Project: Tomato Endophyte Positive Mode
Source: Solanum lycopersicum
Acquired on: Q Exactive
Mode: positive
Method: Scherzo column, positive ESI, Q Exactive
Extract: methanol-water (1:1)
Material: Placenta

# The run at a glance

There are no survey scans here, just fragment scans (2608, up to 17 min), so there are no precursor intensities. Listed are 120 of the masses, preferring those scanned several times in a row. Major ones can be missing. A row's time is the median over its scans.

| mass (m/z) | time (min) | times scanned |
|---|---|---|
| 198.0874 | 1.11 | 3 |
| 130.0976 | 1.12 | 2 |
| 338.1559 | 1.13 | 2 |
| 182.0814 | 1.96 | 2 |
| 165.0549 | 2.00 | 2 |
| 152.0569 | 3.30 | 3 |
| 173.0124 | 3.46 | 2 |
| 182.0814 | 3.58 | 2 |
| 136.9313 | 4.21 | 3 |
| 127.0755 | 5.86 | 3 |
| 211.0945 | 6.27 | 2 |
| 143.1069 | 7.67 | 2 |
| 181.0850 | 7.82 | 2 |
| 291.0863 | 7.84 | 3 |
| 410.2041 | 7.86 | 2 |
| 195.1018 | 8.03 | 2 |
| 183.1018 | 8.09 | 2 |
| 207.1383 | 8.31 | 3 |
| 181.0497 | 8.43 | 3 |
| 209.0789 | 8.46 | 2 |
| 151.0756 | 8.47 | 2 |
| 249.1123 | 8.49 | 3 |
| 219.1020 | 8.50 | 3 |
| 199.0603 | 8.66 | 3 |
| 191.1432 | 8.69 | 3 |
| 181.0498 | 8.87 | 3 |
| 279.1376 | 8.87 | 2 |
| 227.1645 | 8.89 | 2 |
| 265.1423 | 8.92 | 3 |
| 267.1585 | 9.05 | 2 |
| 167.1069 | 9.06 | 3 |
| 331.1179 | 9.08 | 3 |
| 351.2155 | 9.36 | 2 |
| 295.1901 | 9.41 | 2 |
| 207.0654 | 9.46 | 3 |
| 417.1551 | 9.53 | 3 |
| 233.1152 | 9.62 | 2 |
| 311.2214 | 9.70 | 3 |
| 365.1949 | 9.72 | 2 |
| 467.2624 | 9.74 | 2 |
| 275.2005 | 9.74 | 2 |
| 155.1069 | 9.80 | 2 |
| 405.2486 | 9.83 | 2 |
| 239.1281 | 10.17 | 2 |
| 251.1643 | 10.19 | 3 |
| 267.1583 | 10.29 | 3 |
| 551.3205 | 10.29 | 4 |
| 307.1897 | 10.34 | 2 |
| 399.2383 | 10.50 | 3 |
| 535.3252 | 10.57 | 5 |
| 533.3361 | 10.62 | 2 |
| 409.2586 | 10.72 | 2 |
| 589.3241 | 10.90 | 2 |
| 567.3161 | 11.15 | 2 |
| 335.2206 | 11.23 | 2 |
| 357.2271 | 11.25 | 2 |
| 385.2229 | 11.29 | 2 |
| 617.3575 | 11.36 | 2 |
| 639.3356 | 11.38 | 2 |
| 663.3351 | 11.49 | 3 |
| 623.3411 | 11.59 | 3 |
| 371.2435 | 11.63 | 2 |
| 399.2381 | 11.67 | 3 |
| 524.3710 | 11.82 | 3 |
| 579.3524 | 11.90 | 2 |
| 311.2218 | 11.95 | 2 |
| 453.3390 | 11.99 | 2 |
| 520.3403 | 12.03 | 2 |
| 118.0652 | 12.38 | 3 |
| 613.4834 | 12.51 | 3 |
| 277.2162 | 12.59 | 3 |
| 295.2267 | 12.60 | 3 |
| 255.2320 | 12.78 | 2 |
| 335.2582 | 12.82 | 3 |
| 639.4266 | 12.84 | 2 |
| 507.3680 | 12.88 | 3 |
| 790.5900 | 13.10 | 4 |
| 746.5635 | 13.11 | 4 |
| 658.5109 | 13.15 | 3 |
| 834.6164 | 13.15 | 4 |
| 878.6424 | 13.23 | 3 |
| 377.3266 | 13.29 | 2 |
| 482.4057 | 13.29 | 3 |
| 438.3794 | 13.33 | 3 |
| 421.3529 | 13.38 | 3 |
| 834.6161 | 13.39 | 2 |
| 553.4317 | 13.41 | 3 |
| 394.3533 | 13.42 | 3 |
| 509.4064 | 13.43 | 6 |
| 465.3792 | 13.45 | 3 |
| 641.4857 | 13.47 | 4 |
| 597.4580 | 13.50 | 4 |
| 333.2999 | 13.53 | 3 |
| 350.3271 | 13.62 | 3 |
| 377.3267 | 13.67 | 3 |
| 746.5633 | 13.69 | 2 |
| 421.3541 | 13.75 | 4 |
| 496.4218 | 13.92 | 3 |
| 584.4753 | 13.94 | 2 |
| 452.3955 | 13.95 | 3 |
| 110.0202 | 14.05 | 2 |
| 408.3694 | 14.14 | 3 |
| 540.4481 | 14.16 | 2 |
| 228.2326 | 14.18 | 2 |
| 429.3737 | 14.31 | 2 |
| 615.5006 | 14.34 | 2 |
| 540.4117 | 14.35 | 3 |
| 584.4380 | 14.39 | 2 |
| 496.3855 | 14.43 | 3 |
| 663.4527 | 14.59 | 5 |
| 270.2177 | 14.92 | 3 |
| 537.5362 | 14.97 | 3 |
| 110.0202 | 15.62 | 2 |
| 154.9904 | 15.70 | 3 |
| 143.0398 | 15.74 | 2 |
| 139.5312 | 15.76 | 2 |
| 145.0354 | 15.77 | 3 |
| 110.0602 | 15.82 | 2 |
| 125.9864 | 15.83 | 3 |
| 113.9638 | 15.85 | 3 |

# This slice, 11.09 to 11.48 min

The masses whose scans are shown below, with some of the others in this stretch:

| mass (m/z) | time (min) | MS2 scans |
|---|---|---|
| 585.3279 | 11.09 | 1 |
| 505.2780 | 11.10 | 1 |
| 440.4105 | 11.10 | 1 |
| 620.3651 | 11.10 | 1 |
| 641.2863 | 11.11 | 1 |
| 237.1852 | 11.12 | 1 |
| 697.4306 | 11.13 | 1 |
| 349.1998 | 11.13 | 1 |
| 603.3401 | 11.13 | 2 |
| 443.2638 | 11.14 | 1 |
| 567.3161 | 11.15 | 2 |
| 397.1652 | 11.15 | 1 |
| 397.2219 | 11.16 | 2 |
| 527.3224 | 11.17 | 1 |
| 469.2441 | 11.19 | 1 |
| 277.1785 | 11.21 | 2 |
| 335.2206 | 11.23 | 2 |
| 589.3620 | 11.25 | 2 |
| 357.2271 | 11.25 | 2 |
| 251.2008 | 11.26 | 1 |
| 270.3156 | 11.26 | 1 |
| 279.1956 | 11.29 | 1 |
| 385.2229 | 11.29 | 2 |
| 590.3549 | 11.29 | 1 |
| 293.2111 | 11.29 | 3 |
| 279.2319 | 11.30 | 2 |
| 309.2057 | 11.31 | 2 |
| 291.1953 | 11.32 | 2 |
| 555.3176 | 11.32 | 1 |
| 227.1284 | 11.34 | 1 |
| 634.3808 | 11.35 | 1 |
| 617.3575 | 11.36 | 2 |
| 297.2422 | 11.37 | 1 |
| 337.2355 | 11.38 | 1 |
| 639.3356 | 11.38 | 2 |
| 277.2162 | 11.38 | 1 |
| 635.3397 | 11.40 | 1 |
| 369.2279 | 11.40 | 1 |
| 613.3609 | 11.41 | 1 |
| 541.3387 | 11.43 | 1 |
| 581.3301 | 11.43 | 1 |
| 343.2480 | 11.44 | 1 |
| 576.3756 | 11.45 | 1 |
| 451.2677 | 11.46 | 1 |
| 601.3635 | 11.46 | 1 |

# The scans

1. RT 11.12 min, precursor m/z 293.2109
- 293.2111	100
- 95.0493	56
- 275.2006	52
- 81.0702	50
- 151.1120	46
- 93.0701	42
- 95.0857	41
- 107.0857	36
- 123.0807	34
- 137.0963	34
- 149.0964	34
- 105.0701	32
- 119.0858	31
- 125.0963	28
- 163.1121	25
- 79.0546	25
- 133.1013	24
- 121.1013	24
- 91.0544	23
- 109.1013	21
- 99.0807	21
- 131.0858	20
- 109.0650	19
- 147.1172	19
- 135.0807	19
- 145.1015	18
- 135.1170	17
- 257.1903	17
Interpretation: Ion formula C18H29O3+; adduct and structure open. Confidence 1.00. Likely class: Fatty Acyls.
Peak assignments: 79.0546 C6H7+ | 81.0702 C6H9+ | 91.0544 C7H7+ | 93.0701 C7H9+ | 95.0493 C6H7O+ | 95.0857 C7H11+ | 99.0807 C6H11O+ | 105.0701 C8H9+ | 107.0857 C8H11+ | 109.0650 C7H9O+ | 109.1013 C8H13+ | 119.0858 C9H11+ | 121.1013 C9H13+ | 123.0807 C8H11O+ | 125.0963 C8H13O+ | 131.0858 C10H11+ | 133.1013 C10H13+ | 135.0807 C9H11O+ | 135.1170 C10H15+ | 137.0963 C9H13O+ | 145.1015 C11H13+ | 147.1172 C11H15+ | 149.0964 C10H13O+ | 151.1120 C10H15O+ | 163.1121 C11H15O+ | 257.1903 C18H25O+ loss of 2 H2O | 275.2006 C18H27O2+ loss of H2O | 293.2111 precursor

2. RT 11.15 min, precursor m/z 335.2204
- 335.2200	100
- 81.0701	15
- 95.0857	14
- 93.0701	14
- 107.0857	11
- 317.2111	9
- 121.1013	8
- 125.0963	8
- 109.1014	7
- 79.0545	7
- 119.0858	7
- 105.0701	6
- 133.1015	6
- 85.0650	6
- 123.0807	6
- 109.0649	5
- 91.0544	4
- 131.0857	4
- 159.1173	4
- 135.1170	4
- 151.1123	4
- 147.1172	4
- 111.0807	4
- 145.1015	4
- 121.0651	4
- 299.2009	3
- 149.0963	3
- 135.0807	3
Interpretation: Likely formula C18H32O4 ([M+Na]+, ion C18H32NaO4+). Confidence 0.86.
Peak assignments: 79.0545 C6H7+ | 81.0701 C6H9+ | 85.0650 C5H9O+ | 91.0544 C7H7+ | 93.0701 C7H9+ | 95.0857 C7H11+ | 105.0701 C8H9+ | 107.0857 C8H11+ | 109.0649 C7H9O+ | 109.1014 C8H13+ | 111.0807 C7H11O+ | 119.0858 C9H11+ | 121.0651 C8H9O+ | 121.1013 C9H13+ | 123.0807 C8H11O+ | 125.0963 C8H13O+ | 131.0857 C10H11+ | 133.1015 C10H13+ | 135.0807 C9H11O+ | 135.1170 C10H15+ | 145.1015 C11H13+ | 147.1172 C11H15+ | 149.0963 C10H13O+ | 151.1123 C10H15O+ | 159.1173 C12H15+ | 335.2200 precursor

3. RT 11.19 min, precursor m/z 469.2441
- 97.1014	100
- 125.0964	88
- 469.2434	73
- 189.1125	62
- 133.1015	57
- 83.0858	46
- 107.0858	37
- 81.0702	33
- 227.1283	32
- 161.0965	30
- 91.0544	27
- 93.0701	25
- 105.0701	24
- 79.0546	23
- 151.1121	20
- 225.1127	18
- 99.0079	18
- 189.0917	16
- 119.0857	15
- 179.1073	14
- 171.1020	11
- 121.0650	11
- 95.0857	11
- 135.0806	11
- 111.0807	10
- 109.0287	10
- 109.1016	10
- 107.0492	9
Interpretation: Ion formula probably C24H37O9+. Confidence 0.57.
Peak assignments: 79.0546 C6H7+ | 81.0702 C6H9+ | 83.0858 C6H11+ | 91.0544 C7H7+ | 93.0701 C7H9+ | 95.0857 C7H11+ | 97.1014 C7H13+ | 99.0079 C4H3O3+ | 105.0701 C8H9+ | 107.0492 C7H7O+ | 107.0858 C8H11+ | 109.0287 C6H5O2+ | 109.1016 C8H13+ | 111.0807 C7H11O+ | 119.0857 C9H11+ | 121.0650 C8H9O+ | 125.0964 C8H13O+ | 133.1015 C10H13+ | 135.0806 C9H11O+ | 151.1121 C10H15O+ | 161.0965 C11H13O+ | 171.1020 C9H15O3+ | 179.1073 C11H15O2+ | 189.0917 C12H13O2+ | 189.1125 C9H17O4+ | 225.1127 C12H17O4+ | 227.1283 C12H19O4+ | 469.2434 precursor

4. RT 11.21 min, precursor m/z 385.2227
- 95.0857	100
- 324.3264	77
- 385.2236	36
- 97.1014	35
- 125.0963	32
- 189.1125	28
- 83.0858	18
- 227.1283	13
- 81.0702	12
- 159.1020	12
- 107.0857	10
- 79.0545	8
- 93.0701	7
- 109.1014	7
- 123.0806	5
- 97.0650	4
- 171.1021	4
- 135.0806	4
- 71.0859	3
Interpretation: Fragments with one fitting formula: 159.1020 C8H15O3+, 125.0963 C8H13O+, 123.0806 C8H11O+, 109.1014 C8H13+, 107.0857 C8H11+, 97.1014 C7H13+, 95.0857 C7H11+, 93.0701 C7H9+, 83.0858 C6H11+, 81.0702 C6H9+, 79.0545 C6H7+.

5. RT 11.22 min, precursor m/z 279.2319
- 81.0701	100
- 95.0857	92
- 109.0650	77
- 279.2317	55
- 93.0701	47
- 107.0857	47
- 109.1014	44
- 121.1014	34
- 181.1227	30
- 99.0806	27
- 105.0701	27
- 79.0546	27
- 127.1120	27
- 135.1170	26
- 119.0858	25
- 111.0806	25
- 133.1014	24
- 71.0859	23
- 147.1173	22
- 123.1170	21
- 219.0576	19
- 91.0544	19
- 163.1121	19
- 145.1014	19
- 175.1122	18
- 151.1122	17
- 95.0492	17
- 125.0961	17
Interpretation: Ion formula C18H31O2+; adduct and structure open. Confidence 1.00.
Peak assignments: 71.0859 C5H11+ | 79.0546 C6H7+ | 81.0701 C6H9+ | 91.0544 C7H7+ | 93.0701 C7H9+ | 95.0492 C6H7O+ | 95.0857 C7H11+ | 99.0806 C6H11O+ | 105.0701 C8H9+ | 107.0857 C8H11+ | 109.0650 C7H9O+ | 109.1014 C8H13+ | 111.0806 C7H11O+ | 119.0858 C9H11+ | 121.1014 C9H13+ | 123.1170 C9H15+ | 125.0961 C8H13O+ | 127.1120 C8H15O+ | 133.1014 C10H13+ | 135.1170 C10H15+ | 145.1014 C11H13+ | 147.1173 C11H15+ | 151.1122 C10H15O+ | 163.1121 C11H15O+ | 181.1227 C11H17O2+ loss of C7H14 | 279.2317 precursor

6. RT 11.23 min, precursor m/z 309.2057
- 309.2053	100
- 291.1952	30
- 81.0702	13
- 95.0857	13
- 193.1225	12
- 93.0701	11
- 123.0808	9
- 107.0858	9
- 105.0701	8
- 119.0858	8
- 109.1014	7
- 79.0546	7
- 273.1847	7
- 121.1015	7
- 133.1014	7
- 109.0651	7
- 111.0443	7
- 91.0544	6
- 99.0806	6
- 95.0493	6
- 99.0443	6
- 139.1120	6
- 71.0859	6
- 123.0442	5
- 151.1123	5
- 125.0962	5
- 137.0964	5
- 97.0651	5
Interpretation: A weak lead: FA 18:4;O2, C18H28O4, [M+H]+. Confidence 0.57.
Peak assignments: 71.0859 C5H11+ | 79.0546 C6H7+ | 81.0702 C6H9+ | 91.0544 C7H7+ | 93.0701 C7H9+ | 95.0493 C6H7O+ | 95.0857 C7H11+ | 97.0651 C6H9O+ | 99.0443 C5H7O2+ | 99.0806 C6H11O+ | 105.0701 C8H9+ | 107.0858 C8H11+ | 109.0651 C7H9O+ | 109.1014 C8H13+ | 111.0443 C6H7O2+ | 119.0858 C9H11+ | 121.1015 C9H13+ | 123.0442 C7H7O2+ | 123.0808 C8H11O+ | 125.0962 C8H13O+ | 133.1014 C10H13+ | 137.0964 C9H13O+ | 139.1120 C9H15O+ | 151.1123 C10H15O+ | 193.1225 C12H17O2+ | 273.1847 C18H25O2+ loss of 2 H2O | 291.1952 C18H27O3+ loss of H2O | 309.2053 precursor

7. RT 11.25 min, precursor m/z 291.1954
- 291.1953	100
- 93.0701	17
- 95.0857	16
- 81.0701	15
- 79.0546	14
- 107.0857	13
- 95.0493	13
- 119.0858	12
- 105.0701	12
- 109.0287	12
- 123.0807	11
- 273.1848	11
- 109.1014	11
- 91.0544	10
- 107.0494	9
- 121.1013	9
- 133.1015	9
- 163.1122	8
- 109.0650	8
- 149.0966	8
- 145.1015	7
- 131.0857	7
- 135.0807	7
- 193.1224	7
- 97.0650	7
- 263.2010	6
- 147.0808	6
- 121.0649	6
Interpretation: Level 3: related to the [M+H-H2O]+ ion of FA 18:4+1O, CCC=CCC1C(=O)C=CC1CCCCCCCC(=O)O, with +O (+15.9949 Da). Ion formula C18H27O3+. The link is tentative.
Peak assignments: 79.0546 C6H7+ | 81.0701 C6H9+ | 91.0544 C7H7+ | 93.0701 C7H9+ | 95.0493 C6H7O+ | 95.0857 C7H11+ | 97.0650 C6H9O+ | 105.0701 C8H9+ | 107.0494 C7H7O+ | 107.0857 C8H11+ | 109.0650 C7H9O+ | 109.1014 C8H13+ | 119.0858 C9H11+ | 121.0649 C8H9O+ | 121.1013 C9H13+ | 123.0807 C8H11O+ | 131.0857 C10H11+ | 133.1015 C10H13+ | 135.0807 C9H11O+ | 145.1015 C11H13+ | 147.0808 C10H11O+ | 149.0966 C10H13O+ | 163.1122 C11H15O+ | 263.2010 C17H27O2+ loss of CO | 273.1848 C18H25O2+ loss of H2O | 291.1953 precursor

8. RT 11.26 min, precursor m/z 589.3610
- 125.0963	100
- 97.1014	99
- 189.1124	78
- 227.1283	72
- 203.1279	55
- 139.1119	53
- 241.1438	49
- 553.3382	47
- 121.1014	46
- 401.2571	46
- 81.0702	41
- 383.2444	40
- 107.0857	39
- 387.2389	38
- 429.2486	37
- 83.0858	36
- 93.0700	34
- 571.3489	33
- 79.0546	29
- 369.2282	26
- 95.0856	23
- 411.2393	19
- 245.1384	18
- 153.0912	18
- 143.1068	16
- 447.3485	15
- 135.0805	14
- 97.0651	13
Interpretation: Ion formula probably C30H53O11+.
Peak assignments: 79.0546 C6H7+ | 81.0702 C6H9+ | 83.0858 C6H11+ | 93.0700 C7H9+ | 95.0856 C7H11+ | 97.0651 C6H9O+ | 97.1014 C7H13+ | 107.0857 C8H11+ | 121.1014 C9H13+ | 125.0963 C8H13O+ | 135.0805 C9H11O+ | 139.1119 C9H15O+ | 143.1068 C8H15O2+ | 153.0912 C9H13O2+ | 189.1124 C9H17O4+ | 203.1279 C10H19O4+ | 227.1283 C12H19O4+ | 241.1438 C13H21O4+ | 245.1384 C12H21O5+ | 369.2282 C20H33O6+ | 383.2444 C21H35O6+ | 387.2389 C20H35O7+ | 411.2393 C22H35O7+ | 429.2486 C22H37O8+ | 447.3485 C28H47O4+ | 553.3382 C30H49O9+ loss of 2 H2O | 571.3489 C30H51O10+ loss of H2O

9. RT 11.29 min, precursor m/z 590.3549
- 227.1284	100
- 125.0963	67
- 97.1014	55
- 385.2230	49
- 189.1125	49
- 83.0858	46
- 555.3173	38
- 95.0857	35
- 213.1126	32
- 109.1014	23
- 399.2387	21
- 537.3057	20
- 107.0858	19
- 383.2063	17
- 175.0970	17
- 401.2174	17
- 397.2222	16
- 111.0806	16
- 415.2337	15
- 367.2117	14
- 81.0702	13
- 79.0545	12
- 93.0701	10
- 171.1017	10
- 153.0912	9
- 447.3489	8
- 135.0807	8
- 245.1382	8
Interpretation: Losses from the precursor: H2O + NH3 to 555.3173. Candidate ion formulas, none certain: C29H52NO11+, score 0.68. Assuming C29H52NO11+: fragments: 555.3173 C29H47O10+, 537.3057 C29H45O9+, 447.3489 C28H47O4+, 415.2337 C21H35O8+, 401.2174 C20H33O8+, 399.2387 C21H35O7+, 397.2222 C21H33O7+, 385.2230 C20H33O7+, 383.2063 C20H31O7+, 367.2117 C20H31O6+, 245.1382 C12H21O5+, 227.1284 C12H19O4+, 213.1126 C11H17O4+, 189.1125 C9H17O4+, 175.0970 C8H15O4+, 171.1017 C9H15O3+, 153.0912 C9H13O2+, 135.0807 C9H11O+, 125.0963 C8H13O+, 111.0806 C7H11O+, 109.1014 C8H13+, 107.0858 C8H11+, 97.1014 C7H13+, 95.0857 C7H11+, 93.0701 C7H9+, 83.0858 C6H11+, 81.0702 C6H9+, 79.0545 C6H7+.

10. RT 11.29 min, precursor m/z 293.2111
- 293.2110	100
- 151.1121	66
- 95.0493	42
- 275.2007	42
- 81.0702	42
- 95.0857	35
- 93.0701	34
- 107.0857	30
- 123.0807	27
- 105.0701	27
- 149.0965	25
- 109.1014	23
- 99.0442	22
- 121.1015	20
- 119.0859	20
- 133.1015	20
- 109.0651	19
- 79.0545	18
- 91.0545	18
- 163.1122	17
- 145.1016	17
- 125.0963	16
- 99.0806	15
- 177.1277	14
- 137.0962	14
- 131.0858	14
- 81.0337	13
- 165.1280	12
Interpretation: Ion formula C18H29O3+; adduct and structure open. Confidence 1.00.
Peak assignments: 79.0545 C6H7+ | 81.0337 C5H5O+ | 81.0702 C6H9+ | 91.0545 C7H7+ | 93.0701 C7H9+ | 95.0493 C6H7O+ | 95.0857 C7H11+ | 99.0442 C5H7O2+ | 99.0806 C6H11O+ | 105.0701 C8H9+ | 107.0857 C8H11+ | 109.0651 C7H9O+ | 109.1014 C8H13+ | 119.0859 C9H11+ | 121.1015 C9H13+ | 123.0807 C8H11O+ | 125.0963 C8H13O+ | 131.0858 C10H11+ | 133.1015 C10H13+ | 137.0962 C9H13O+ | 145.1016 C11H13+ | 149.0965 C10H13O+ | 151.1121 C10H15O+ | 163.1122 C11H15O+ | 165.1280 C11H17O+ | 177.1277 C12H17O+ | 275.2007 C18H27O2+ loss of H2O | 293.2110 precursor

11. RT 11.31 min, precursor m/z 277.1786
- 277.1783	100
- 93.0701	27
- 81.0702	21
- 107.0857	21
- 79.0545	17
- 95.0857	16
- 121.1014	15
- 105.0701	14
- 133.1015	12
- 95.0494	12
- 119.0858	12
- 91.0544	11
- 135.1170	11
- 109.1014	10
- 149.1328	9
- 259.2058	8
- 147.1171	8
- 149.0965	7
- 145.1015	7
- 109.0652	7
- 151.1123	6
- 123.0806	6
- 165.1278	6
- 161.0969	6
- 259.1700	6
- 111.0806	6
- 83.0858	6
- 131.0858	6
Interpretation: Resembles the [M+H-H2O]+ spectrum of FA 18:4;O (m/z 275.2006); the precursor differs by +O -CH2. That gives C17H25O3+. The formula is firmer than the structure.
Peak assignments: 79.0545 C6H7+ | 81.0702 C6H9+ | 83.0858 C6H11+ | 91.0544 C7H7+ | 93.0701 C7H9+ | 95.0494 C6H7O+ | 95.0857 C7H11+ | 105.0701 C8H9+ | 107.0857 C8H11+ | 109.0652 C7H9O+ | 109.1014 C8H13+ | 111.0806 C7H11O+ | 119.0858 C9H11+ | 121.1014 C9H13+ | 123.0806 C8H11O+ | 131.0858 C10H11+ | 133.1015 C10H13+ | 135.1170 C10H15+ | 145.1015 C11H13+ | 147.1171 C11H15+ | 149.0965 C10H13O+ | 161.0969 C11H13O+ | 259.1700 C17H23O2+ loss of H2O | 277.1783 precursor

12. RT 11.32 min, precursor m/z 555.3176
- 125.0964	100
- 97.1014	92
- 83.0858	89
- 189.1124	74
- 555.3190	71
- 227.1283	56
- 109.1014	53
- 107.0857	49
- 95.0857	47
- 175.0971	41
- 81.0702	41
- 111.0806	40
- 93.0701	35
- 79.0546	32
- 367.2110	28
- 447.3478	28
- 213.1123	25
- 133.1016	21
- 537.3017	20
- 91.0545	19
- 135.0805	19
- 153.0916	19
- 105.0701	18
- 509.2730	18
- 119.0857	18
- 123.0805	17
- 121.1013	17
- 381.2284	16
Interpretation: Ion formula probably C30H43N4O6+. This ion alone may not settle the call. Confidence 0.72.
Peak assignments: 79.0546 C6H7+ | 81.0702 C6H9+ | 83.0858 C6H11+ | 91.0545 C7H7+ | 93.0701 C7H9+ | 95.0857 C7H11+ | 97.1014 C7H13+ | 105.0701 C8H9+ | 107.0857 C8H11+ | 109.1014 C8H13+ | 111.0806 C7H11O+ | 119.0857 C9H11+ | 121.1013 C9H13+ | 123.0805 C8H11O+ | 125.0964 C8H13O+ | 133.1016 C10H13+ | 135.0805 C9H11O+ | 153.0916 C9H13O2+ | 175.0971 C8H15O4+ | 189.1124 C9H17O4+ | 213.1123 C11H17O4+ | 227.1283 C12H19O4+ | 555.3190 precursor

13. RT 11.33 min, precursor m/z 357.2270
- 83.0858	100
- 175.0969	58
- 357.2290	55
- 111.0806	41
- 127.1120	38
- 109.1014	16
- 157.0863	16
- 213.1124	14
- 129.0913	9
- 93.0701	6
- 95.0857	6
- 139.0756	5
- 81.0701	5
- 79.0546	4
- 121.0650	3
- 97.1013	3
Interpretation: Likely formula C19H32O6 ([M+H]+, ion C19H33O6+). This scan alone may not settle the call. Confidence 0.71.
Peak assignments: 81.0701 C6H9+ | 83.0858 C6H11+ | 93.0701 C7H9+ | 95.0857 C7H11+ | 109.1014 C8H13+ | 111.0806 C7H11O+ | 127.1120 C8H15O+ | 129.0913 C7H13O2+ | 139.0756 C8H11O2+ | 157.0863 C8H13O3+ | 175.0969 C8H15O4+ | 213.1124 C11H17O4+ | 357.2290 precursor

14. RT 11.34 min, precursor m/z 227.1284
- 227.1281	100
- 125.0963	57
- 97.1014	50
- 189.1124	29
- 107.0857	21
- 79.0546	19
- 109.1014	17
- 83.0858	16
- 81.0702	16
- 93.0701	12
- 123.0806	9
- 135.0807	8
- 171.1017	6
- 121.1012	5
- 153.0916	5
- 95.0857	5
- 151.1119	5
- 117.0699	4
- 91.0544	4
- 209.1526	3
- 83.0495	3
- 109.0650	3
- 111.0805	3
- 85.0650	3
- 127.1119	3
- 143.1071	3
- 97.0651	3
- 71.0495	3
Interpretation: Ion formula C12H19O4+; adduct and structure open. Confidence 1.00.
Peak assignments: 71.0495 C4H7O+ | 79.0546 C6H7+ | 81.0702 C6H9+ | 83.0495 C5H7O+ | 83.0858 C6H11+ | 85.0650 C5H9O+ | 91.0544 C7H7+ | 93.0701 C7H9+ | 95.0857 C7H11+ | 97.0651 C6H9O+ | 97.1014 C7H13+ | 107.0857 C8H11+ | 109.0650 C7H9O+ | 109.1014 C8H13+ | 111.0805 C7H11O+ | 117.0699 C9H9+ | 121.1012 C9H13+ | 123.0806 C8H11O+ | 125.0963 C8H13O+ | 127.1119 C8H15O+ | 135.0807 C9H11O+ loss of C3H8O3 | 143.1071 C8H15O2+ loss of C4H4O2 | 151.1119 C10H15O+ loss of C2H4O3 | 153.0916 C9H13O2+ loss of C3H6O2 | 171.1017 C9H15O3+ loss of C3H4O | 189.1124 C9H17O4+ loss of C3H2 | 227.1281 precursor

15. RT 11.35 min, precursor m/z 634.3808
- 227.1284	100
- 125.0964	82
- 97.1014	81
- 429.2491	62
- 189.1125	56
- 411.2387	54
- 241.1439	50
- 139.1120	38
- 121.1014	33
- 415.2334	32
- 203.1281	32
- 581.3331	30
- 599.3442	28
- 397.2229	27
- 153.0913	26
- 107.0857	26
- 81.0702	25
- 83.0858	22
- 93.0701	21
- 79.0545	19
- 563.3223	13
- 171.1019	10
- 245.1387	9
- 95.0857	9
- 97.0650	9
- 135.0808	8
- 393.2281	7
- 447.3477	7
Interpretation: Ion formula probably C31H56NO12+.
Peak assignments: 79.0545 C6H7+ | 81.0702 C6H9+ | 83.0858 C6H11+ | 93.0701 C7H9+ | 95.0857 C7H11+ | 97.0650 C6H9O+ | 97.1014 C7H13+ | 107.0857 C8H11+ | 121.1014 C9H13+ | 125.0964 C8H13O+ | 135.0808 C9H11O+ | 139.1120 C9H15O+ | 153.0913 C9H13O2+ | 171.1019 C9H15O3+ | 189.1125 C9H17O4+ | 203.1281 C10H19O4+ | 227.1284 C12H19O4+ | 241.1439 C13H21O4+ | 245.1387 C12H21O5+ | 397.2229 C21H33O7+ | 411.2387 C22H35O7+ | 415.2334 C21H35O8+ | 429.2491 C22H37O8+ | 447.3477 C28H47O4+ | 563.3223 C31H47O9+ | 581.3331 C31H49O10+ loss of 2 H2O + NH3 | 599.3442 C31H51O11+ loss of H2O + NH3

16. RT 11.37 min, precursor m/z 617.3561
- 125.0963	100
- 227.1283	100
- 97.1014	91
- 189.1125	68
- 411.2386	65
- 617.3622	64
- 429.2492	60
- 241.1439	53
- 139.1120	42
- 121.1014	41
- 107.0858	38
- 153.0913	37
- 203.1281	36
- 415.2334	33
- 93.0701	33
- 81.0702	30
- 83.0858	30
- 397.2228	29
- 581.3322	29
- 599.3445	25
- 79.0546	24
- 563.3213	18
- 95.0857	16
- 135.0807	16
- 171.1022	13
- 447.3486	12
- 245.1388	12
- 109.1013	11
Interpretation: Losses from the precursor: H2O to 599.3445. Fragments with one fitting formula: 171.1022 C9H15O3+, 139.1120 C9H15O+, 135.0807 C9H11O+, 125.0963 C8H13O+, 121.1014 C9H13+, 109.1013 C8H13+, 107.0858 C8H11+, 97.1014 C7H13+, 95.0857 C7H11+, 93.0701 C7H9+, 83.0858 C6H11+, 81.0702 C6H9+, 79.0546 C6H7+. Candidate ion formulas, none certain: C31H53O12+, score 0.43.

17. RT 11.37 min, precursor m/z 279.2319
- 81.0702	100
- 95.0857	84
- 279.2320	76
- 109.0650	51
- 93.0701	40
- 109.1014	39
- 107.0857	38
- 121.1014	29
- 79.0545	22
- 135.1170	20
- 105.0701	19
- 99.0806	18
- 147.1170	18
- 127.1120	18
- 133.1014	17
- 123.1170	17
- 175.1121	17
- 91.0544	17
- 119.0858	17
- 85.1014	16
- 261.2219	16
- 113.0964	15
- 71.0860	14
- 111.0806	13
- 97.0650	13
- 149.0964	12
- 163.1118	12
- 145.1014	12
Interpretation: Ion formula C18H31O2+; adduct and structure open. Confidence 1.00.
Peak assignments: 71.0860 C5H11+ | 79.0545 C6H7+ | 81.0702 C6H9+ | 85.1014 C6H13+ | 91.0544 C7H7+ | 93.0701 C7H9+ | 95.0857 C7H11+ | 97.0650 C6H9O+ | 99.0806 C6H11O+ | 105.0701 C8H9+ | 107.0857 C8H11+ | 109.0650 C7H9O+ | 109.1014 C8H13+ | 111.0806 C7H11O+ | 113.0964 C7H13O+ | 119.0858 C9H11+ | 121.1014 C9H13+ | 123.1170 C9H15+ | 127.1120 C8H15O+ | 133.1014 C10H13+ | 135.1170 C10H15+ | 145.1014 C11H13+ | 147.1170 C11H15+ | 149.0964 C10H13O+ | 163.1118 C11H15O+ | 261.2219 C18H29O+ loss of H2O | 279.2320 precursor

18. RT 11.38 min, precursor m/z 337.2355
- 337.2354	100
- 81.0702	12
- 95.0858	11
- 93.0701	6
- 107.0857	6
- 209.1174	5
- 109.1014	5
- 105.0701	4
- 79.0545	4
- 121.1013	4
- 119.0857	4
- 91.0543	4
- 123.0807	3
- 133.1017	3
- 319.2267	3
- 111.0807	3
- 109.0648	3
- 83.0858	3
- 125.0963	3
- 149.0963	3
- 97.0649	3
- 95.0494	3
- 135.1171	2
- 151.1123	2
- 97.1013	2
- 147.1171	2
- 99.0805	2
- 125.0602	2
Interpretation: Fragments with one fitting formula: 135.1171 C10H15+, 133.1017 C10H13+, 125.0963 C8H13O+, 125.0602 C7H9O2+, 123.0807 C8H11O+, 121.1013 C9H13+, 119.0857 C9H11+, 111.0807 C7H11O+, 109.1014 C8H13+, 109.0648 C7H9O+, 107.0857 C8H11+, 105.0701 C8H9+, 99.0805 C6H11O+, 97.1013 C7H13+, 97.0649 C6H9O+, 95.0858 C7H11+, 95.0494 C6H7O+, 93.0701 C7H9+, 91.0543 C7H7+, 83.0858 C6H11+, 81.0702 C6H9+, 79.0545 C6H7+. Often a marker: 91.0543 (benzyl or tropylium); isomers are possible. Candidate ion formulas, none certain: C18H34NaO4+, score 0.12.

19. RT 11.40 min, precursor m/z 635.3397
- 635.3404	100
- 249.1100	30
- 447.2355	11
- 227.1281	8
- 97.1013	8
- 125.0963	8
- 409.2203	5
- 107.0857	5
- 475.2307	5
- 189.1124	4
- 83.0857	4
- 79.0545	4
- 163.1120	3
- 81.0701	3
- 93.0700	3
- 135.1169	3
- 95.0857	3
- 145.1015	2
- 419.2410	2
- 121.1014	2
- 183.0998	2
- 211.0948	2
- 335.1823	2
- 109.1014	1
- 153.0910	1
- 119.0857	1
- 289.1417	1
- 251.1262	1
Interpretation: Ion formula probably C32H52NaO11+. This ion alone may not settle the call. Confidence 0.74.
Peak assignments: 79.0545 C6H7+ | 81.0701 C6H9+ | 83.0857 C6H11+ | 93.0700 C7H9+ | 95.0857 C7H11+ | 97.1013 C7H13+ | 107.0857 C8H11+ | 109.1014 C8H13+ | 119.0857 C9H11+ | 121.1014 C9H13+ | 125.0963 C8H13O+ | 135.1169 C10H15+ | 145.1015 C11H13+ | 153.0910 C9H13O2+ | 163.1120 C11H15O+ | 183.0998 C8H16NaO3+ | 189.1124 C9H17O4+ | 211.0948 C9H16NaO4+ | 227.1281 C12H19O4+ | 249.1100 C12H18NaO4+ | 335.1823 C17H28NaO5+ | 409.2203 C20H34NaO7+ | 419.2410 C22H36NaO6+ | 447.2355 C23H36NaO7+ | 475.2307 C24H36NaO8+ | 635.3404 precursor

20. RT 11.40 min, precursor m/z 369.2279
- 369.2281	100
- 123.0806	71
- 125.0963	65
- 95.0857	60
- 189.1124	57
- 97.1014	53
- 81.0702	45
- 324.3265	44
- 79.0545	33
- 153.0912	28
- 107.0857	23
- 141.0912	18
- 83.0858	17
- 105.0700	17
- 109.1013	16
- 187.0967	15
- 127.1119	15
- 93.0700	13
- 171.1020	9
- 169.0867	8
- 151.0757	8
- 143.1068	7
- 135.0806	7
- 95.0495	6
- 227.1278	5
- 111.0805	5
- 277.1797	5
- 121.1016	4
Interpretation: Ion formula C20H33O6+; adduct and structure open. This ion alone may not settle the call. Confidence 0.94.
Peak assignments: 79.0545 C6H7+ | 81.0702 C6H9+ | 83.0858 C6H11+ | 93.0700 C7H9+ | 95.0495 C6H7O+ | 95.0857 C7H11+ | 97.1014 C7H13+ | 105.0700 C8H9+ | 107.0857 C8H11+ | 109.1013 C8H13+ | 111.0805 C7H11O+ | 121.1016 C9H13+ | 123.0806 C8H11O+ | 125.0963 C8H13O+ | 127.1119 C8H15O+ | 135.0806 C9H11O+ | 141.0912 C8H13O2+ | 143.1068 C8H15O2+ | 151.0757 C9H11O2+ | 153.0912 C9H13O2+ | 169.0867 C9H13O3+ | 171.1020 C9H15O3+ | 187.0967 C9H15O4+ | 189.1124 C9H17O4+ | 227.1278 C12H19O4+ | 277.1797 C17H25O3+ loss of C3H8O3 | 369.2281 precursor

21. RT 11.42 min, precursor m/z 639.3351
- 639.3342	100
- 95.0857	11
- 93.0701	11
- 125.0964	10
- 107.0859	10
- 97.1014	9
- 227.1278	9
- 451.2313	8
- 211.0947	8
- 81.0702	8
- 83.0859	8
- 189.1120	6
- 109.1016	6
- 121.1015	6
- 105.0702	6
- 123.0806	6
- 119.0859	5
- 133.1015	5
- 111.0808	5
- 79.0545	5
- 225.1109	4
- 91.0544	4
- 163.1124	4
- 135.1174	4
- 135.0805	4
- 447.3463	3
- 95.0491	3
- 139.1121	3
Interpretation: Ion formula probably C31H52NaO12+.
Peak assignments: 79.0545 C6H7+ | 81.0702 C6H9+ | 83.0859 C6H11+ | 91.0544 C7H7+ | 93.0701 C7H9+ | 95.0491 C6H7O+ | 95.0857 C7H11+ | 97.1014 C7H13+ | 105.0702 C8H9+ | 107.0859 C8H11+ | 109.1016 C8H13+ | 111.0808 C7H11O+ | 119.0859 C9H11+ | 121.1015 C9H13+ | 123.0806 C8H11O+ | 125.0964 C8H13O+ | 133.1015 C10H13+ | 135.0805 C9H11O+ | 135.1174 C10H15+ | 139.1121 C9H15O+ | 163.1124 C11H15O+ | 189.1120 C9H17O4+ | 211.0947 C9H16NaO4+ | 225.1109 C10H18NaO4+ | 227.1278 C12H19O4+ | 451.2313 C22H36NaO8+ | 639.3342 precursor

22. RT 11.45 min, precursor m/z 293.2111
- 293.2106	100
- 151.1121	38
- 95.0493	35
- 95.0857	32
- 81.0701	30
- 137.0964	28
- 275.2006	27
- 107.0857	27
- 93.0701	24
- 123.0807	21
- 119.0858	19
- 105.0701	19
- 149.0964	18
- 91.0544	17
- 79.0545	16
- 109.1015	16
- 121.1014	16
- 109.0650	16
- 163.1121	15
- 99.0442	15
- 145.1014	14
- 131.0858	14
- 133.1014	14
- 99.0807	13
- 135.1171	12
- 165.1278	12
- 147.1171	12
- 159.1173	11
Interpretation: Ion formula C18H29O3+; adduct and structure open. Confidence 1.00.
Peak assignments: 79.0545 C6H7+ | 81.0701 C6H9+ | 91.0544 C7H7+ | 93.0701 C7H9+ | 95.0493 C6H7O+ | 95.0857 C7H11+ | 99.0442 C5H7O2+ | 99.0807 C6H11O+ | 105.0701 C8H9+ | 107.0857 C8H11+ | 109.0650 C7H9O+ | 109.1015 C8H13+ | 119.0858 C9H11+ | 121.1014 C9H13+ | 123.0807 C8H11O+ | 131.0858 C10H11+ | 133.1014 C10H13+ | 135.1171 C10H15+ | 137.0964 C9H13O+ | 145.1014 C11H13+ | 147.1171 C11H15+ | 149.0964 C10H13O+ | 151.1121 C10H15O+ | 159.1173 C12H15+ | 163.1121 C11H15O+ | 165.1278 C11H17O+ | 275.2006 C18H27O2+ loss of H2O | 293.2106 precursor

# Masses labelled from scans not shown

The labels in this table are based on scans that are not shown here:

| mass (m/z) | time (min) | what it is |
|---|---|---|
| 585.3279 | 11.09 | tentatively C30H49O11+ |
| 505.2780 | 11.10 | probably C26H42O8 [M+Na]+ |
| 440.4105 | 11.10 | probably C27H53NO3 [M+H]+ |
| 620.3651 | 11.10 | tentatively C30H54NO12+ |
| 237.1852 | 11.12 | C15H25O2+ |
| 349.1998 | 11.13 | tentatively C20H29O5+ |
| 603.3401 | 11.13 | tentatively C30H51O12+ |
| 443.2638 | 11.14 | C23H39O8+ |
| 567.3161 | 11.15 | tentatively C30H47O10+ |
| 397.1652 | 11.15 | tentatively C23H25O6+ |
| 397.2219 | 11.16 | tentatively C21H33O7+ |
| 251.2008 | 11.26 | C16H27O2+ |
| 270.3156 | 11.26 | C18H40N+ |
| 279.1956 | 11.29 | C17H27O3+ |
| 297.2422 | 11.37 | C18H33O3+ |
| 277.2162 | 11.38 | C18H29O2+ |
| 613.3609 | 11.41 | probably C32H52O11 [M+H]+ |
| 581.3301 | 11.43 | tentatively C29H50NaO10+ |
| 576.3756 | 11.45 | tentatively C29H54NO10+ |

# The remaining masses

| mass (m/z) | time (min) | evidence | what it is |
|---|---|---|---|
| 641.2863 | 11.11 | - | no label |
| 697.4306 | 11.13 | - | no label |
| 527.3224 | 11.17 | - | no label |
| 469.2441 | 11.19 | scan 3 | tentatively C24H37O9+ |
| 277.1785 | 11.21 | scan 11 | C17H25O3+ |
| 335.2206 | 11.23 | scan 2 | probably C18H32O4 [M+Na]+ |
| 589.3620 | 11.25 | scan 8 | tentatively C30H53O11+ |
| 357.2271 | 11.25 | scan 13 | probably C19H32O6 [M+H]+ |
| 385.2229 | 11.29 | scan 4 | no label |
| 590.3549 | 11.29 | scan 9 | no label |
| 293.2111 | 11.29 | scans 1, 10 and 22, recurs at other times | C18H29O3+ (perhaps background, or a peak's tail) |
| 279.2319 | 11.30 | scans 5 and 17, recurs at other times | C18H31O2+ (perhaps background, or a peak's tail) |
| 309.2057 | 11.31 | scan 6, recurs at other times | tentatively FA 18:4;O2, C18H28O4 [M+H]+ (perhaps background, or a peak's tail) |
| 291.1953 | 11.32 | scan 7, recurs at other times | C18H27O3+ (perhaps background, or a peak's tail) |
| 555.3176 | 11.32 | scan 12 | tentatively C30H43N4O6+ |
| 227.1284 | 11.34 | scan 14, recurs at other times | C12H19O4+ (perhaps background, or a peak's tail) |
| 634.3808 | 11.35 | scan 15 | tentatively C31H56NO12+ |
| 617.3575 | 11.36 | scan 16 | no label |
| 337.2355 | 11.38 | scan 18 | no label |
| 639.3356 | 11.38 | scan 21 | tentatively C31H52NaO12+ |
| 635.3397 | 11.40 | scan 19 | tentatively C32H52NaO11+ |
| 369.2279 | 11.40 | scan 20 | probably C20H33O6+ |
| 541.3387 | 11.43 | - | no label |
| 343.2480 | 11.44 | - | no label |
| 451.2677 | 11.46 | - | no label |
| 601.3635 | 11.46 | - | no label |